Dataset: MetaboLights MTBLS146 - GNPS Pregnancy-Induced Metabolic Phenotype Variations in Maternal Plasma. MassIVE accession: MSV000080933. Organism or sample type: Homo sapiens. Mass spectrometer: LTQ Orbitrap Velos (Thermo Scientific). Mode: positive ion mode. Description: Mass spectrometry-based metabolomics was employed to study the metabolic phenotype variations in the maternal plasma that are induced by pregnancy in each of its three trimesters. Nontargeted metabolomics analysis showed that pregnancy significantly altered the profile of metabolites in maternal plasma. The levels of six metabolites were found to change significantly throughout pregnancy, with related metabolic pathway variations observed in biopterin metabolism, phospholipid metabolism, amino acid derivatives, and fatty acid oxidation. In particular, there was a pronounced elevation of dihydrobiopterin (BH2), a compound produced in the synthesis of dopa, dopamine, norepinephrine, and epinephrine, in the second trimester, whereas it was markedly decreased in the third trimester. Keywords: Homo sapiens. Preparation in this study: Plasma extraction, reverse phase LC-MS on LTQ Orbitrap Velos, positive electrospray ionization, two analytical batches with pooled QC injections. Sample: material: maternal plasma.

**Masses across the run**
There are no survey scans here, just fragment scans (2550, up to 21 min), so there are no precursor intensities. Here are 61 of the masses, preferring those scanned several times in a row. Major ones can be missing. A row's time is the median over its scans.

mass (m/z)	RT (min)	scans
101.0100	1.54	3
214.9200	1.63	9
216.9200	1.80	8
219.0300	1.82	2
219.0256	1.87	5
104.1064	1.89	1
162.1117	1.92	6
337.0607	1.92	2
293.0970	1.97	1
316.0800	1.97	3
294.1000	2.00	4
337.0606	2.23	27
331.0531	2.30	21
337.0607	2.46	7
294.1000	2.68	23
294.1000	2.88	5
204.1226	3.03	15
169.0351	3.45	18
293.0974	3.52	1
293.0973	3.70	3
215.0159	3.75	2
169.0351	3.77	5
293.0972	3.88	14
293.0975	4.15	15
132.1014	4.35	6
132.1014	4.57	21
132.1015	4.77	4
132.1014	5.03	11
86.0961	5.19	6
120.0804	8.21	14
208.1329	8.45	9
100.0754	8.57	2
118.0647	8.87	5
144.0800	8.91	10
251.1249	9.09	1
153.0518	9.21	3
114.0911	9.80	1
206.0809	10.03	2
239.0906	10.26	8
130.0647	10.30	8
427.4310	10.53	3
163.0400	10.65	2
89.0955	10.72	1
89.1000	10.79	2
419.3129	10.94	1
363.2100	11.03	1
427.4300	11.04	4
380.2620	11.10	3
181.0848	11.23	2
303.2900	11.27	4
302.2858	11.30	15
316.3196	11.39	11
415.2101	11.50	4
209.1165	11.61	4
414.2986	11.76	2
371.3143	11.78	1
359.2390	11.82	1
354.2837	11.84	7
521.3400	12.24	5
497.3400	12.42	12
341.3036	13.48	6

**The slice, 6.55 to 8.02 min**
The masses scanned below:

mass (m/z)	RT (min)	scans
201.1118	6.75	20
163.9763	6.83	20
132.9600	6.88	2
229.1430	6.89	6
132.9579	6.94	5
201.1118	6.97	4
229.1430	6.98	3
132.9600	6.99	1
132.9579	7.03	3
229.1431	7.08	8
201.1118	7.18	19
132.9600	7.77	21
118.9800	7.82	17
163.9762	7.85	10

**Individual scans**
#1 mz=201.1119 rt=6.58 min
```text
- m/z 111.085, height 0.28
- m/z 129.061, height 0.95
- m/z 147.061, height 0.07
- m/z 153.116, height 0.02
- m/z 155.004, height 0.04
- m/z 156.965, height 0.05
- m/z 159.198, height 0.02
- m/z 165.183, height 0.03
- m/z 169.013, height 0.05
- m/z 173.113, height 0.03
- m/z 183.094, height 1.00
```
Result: Tentative composition C10H17O4+. A better scan would help confirm this. Much of the strong signal is not assigned to this ion.

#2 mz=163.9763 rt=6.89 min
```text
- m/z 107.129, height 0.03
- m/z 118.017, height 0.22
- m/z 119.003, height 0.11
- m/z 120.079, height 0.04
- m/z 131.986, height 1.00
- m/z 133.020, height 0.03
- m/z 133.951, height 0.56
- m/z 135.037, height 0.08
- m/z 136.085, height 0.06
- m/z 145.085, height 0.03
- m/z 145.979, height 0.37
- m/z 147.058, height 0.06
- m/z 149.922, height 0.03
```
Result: Reads as inorganic or metal-containing ion. (p = 0.80)

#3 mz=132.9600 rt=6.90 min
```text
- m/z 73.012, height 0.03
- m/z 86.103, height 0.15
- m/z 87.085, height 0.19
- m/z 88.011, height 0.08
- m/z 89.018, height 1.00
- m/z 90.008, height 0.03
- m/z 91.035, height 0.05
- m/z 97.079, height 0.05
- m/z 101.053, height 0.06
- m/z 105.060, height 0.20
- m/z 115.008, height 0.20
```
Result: Reads as inorganic or metal-containing ion. A better scan would help confirm this. (p = 0.78)

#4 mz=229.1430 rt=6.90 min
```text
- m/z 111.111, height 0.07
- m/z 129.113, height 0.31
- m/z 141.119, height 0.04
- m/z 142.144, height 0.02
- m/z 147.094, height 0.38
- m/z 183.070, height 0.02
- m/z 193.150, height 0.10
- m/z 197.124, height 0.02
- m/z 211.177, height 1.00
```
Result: Tentative composition C12H21O4+. A better scan would help confirm this. Much of the strong signal is not assigned to this ion.

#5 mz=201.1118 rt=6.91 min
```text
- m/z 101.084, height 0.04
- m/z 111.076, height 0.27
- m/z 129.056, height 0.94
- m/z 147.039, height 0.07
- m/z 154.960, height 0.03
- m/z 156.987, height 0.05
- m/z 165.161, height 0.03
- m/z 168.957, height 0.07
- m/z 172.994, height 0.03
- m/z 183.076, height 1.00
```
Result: Tentative composition C10H17O4+. A better scan would help confirm this. Much of the strong signal is not assigned to this ion.

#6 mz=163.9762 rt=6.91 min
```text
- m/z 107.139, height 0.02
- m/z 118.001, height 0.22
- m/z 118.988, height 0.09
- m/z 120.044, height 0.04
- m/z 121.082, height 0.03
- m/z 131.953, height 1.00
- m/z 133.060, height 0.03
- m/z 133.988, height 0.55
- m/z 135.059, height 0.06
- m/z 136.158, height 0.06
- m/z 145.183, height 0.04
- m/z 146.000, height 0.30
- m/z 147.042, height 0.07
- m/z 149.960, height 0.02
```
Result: Reads as inorganic or metal-containing ion. A better scan would help confirm this. (p = 0.78)

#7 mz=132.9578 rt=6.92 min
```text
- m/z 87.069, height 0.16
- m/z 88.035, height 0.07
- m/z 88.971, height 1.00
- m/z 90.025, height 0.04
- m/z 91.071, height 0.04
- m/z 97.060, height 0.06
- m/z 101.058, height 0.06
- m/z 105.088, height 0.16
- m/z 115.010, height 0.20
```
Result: Reads as inorganic or metal-containing ion. A better scan would help confirm this. (p = 0.72)

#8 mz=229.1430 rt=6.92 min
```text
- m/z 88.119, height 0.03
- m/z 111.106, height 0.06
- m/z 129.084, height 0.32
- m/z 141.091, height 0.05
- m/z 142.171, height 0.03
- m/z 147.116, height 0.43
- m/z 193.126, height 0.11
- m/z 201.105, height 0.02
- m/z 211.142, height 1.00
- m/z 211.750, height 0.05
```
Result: Tentative composition C12H21O4+. A better scan would help confirm this. Much of the strong signal is not assigned to this ion.

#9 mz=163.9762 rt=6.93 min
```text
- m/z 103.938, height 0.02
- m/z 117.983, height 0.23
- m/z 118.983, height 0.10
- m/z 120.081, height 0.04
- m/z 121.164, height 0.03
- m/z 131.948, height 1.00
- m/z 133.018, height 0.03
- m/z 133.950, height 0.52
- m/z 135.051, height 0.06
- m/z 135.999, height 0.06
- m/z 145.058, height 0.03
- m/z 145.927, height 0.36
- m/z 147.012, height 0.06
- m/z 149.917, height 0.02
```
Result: Reads as inorganic or metal-containing ion. (p = 0.80)

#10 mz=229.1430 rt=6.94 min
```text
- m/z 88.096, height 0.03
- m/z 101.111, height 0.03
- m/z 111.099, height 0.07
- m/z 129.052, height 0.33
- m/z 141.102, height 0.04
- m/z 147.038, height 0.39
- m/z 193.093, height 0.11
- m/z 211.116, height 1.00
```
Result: Tentative composition C12H21O4+. A better scan would help confirm this. Much of the strong signal is not assigned to this ion.

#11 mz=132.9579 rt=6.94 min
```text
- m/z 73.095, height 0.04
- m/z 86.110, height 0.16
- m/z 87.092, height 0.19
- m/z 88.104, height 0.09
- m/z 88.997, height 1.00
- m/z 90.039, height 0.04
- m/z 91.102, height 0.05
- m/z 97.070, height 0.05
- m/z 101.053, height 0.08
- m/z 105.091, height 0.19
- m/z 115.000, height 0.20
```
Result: Reads as inorganic or metal-containing ion. A better scan would help confirm this. (p = 0.77)

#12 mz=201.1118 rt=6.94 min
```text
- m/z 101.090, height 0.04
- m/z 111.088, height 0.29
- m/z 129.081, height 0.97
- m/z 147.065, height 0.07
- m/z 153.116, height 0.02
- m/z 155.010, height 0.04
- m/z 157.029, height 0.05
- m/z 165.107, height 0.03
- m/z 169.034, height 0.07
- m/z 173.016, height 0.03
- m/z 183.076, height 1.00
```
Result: Tentative composition C10H17O4+. A better scan would help confirm this. Much of the strong signal is not assigned to this ion.

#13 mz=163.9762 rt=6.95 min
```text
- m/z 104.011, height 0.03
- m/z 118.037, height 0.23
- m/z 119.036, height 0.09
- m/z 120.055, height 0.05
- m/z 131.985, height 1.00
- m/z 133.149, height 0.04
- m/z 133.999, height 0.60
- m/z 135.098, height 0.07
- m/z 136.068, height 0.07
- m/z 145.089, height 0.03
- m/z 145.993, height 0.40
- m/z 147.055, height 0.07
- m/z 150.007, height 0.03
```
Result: Reads as inorganic or metal-containing ion. A better scan would help confirm this. (p = 0.78)

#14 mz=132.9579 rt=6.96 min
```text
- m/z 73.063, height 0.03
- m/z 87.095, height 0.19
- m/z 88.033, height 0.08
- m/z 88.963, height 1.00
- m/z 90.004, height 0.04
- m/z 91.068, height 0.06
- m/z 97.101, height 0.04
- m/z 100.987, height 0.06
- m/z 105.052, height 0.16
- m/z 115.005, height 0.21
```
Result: Reads as inorganic or metal-containing ion. (p = 0.80)

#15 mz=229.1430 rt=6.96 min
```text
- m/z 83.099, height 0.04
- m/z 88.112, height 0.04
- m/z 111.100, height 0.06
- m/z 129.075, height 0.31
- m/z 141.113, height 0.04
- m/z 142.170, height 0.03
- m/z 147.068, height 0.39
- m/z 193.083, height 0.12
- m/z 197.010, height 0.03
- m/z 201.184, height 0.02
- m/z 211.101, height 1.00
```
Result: Tentative composition C12H21O4+. A better scan would help confirm this. Much of the strong signal is not assigned to this ion.

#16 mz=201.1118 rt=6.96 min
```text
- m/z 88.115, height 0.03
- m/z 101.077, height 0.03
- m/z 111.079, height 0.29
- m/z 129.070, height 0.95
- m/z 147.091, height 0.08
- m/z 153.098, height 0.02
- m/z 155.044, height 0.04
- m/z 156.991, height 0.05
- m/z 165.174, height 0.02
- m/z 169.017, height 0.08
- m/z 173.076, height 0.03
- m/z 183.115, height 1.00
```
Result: Tentative composition C10H17O4+. A better scan would help confirm this. (p = 0.72).
Peak assignments: 129.070 C10H9+ | 111.079 C7H11O+

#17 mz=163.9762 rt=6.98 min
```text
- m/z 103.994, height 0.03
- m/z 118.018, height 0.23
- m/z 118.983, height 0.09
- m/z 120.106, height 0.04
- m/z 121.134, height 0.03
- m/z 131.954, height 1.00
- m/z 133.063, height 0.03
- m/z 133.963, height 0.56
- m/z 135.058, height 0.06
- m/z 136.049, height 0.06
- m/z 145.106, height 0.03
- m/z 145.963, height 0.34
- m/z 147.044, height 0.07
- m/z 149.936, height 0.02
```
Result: Reads as inorganic or metal-containing ion. A better scan would help confirm this. (p = 0.67)

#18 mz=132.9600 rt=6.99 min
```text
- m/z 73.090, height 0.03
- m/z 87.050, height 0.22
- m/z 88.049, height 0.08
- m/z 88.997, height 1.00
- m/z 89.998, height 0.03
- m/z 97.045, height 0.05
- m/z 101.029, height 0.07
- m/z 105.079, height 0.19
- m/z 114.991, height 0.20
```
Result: Reads as inorganic or metal-containing ion. A better scan would help confirm this. (p = 0.78)

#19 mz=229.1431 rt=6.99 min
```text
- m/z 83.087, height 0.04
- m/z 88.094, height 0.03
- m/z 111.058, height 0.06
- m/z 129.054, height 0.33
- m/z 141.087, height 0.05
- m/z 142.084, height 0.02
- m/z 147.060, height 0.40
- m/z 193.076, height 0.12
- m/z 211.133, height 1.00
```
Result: Ion C12H21O4+, likely [M+H]+ of C12H20O4; structure open. A better scan would help confirm this. (p = 0.71).
Peak assignments: 211.133 C12H19O3+ | 129.054 C6H9O3+

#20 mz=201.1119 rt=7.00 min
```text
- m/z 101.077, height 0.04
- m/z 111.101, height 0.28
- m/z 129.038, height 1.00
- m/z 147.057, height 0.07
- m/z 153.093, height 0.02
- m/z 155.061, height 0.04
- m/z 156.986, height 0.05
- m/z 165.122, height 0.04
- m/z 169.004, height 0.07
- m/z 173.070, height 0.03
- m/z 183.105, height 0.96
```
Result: Tentative composition C10H17O4+. A better scan would help confirm this.

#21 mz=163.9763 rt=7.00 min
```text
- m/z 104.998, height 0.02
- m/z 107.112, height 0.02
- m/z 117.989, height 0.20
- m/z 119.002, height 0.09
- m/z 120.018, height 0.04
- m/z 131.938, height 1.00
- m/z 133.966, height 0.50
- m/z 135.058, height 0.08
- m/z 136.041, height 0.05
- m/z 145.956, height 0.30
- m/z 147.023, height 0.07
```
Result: Reads as inorganic or metal-containing ion. A better scan would help confirm this. (p = 0.78)

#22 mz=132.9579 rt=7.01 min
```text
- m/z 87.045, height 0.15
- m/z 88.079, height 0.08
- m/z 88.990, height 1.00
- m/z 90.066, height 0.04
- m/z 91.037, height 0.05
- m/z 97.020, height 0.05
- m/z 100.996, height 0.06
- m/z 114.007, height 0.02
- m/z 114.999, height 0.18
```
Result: Reads as inorganic or metal-containing ion. A better scan would help confirm this. (p = 0.59)

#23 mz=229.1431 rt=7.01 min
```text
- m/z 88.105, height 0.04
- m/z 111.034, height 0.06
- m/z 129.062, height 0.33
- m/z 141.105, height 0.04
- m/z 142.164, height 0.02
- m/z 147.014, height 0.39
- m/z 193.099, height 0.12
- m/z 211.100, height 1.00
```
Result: Tentative composition C12H21O4+. A better scan would help confirm this. Much of the strong signal is not assigned to this ion.

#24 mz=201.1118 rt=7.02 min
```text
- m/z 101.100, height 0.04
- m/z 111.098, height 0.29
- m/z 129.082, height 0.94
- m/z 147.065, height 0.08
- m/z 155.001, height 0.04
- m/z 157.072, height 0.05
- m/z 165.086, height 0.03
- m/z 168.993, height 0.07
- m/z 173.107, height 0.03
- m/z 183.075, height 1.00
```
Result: Tentative composition C10H17O4+. A better scan would help confirm this. Much of the strong signal is not assigned to this ion.

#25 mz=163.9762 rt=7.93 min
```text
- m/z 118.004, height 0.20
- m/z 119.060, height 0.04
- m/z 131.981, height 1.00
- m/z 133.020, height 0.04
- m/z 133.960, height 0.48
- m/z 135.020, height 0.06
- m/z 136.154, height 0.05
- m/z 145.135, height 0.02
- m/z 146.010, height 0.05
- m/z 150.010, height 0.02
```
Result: Reads as inorganic or metal-containing ion. A better scan would help confirm this. (p = 0.75)

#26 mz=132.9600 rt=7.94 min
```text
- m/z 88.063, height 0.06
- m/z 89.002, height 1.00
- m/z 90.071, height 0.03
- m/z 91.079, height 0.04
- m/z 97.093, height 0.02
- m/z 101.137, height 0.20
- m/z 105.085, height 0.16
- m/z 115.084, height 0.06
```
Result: Reads as inorganic or metal-containing ion. A better scan would help confirm this. (p = 0.78)

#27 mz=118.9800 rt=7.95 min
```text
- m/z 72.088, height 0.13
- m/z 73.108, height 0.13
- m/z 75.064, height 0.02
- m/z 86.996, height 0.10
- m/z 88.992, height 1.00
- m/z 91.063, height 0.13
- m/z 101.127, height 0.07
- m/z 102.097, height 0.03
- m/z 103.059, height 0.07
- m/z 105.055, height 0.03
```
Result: Reads as inorganic or metal-containing ion. A better scan would help confirm this. (p = 0.78)

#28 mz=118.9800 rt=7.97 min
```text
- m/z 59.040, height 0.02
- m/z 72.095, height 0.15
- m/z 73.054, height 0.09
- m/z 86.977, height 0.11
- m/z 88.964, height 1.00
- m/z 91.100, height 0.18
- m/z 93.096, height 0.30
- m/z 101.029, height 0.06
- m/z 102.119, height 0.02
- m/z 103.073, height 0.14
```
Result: Reads as inorganic or metal-containing ion. A better scan would help confirm this. (p = 0.78)

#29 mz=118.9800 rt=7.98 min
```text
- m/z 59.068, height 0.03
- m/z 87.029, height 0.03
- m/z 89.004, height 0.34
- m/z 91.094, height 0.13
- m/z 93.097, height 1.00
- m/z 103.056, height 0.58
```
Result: Reads as inorganic or metal-containing ion. A better scan would help confirm this. (p = 0.78)

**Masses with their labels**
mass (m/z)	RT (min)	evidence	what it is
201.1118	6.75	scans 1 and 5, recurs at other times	tentatively C10H17O4+ (the spectrum may be mixed) (perhaps background, or a peak's tail)
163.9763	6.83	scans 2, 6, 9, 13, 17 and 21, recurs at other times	probably an inorganic or metal-containing ion (perhaps background, or a peak's tail)
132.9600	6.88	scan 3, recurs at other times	probably an inorganic or metal-containing ion (perhaps background, or a peak's tail)
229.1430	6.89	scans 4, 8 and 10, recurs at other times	tentatively C12H21O4+ (the spectrum may be mixed) (perhaps background, or a peak's tail)
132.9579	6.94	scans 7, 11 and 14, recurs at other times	probably an inorganic or metal-containing ion (perhaps background, or a peak's tail)
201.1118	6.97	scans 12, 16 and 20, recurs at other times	tentatively C10H17O4+ (the spectrum may be mixed) (perhaps background, or a peak's tail)
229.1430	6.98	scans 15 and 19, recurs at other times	probably C12H20O4 [M+H]+ (perhaps background, or a peak's tail)
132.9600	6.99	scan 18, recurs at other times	probably an inorganic or metal-containing ion (perhaps background, or a peak's tail)
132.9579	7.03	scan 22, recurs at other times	probably an inorganic or metal-containing ion (perhaps background, or a peak's tail)
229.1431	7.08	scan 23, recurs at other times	tentatively C12H21O4+ (the spectrum may be mixed) (perhaps background, or a peak's tail)
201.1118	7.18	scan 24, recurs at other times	tentatively C10H17O4+ (the spectrum may be mixed) (perhaps background, or a peak's tail)
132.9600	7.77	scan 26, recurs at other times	probably an inorganic or metal-containing ion (perhaps background, or a peak's tail)
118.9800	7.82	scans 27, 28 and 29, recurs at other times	probably an inorganic or metal-containing ion (perhaps background, or a peak's tail)
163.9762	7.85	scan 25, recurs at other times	probably an inorganic or metal-containing ion (perhaps background, or a peak's tail)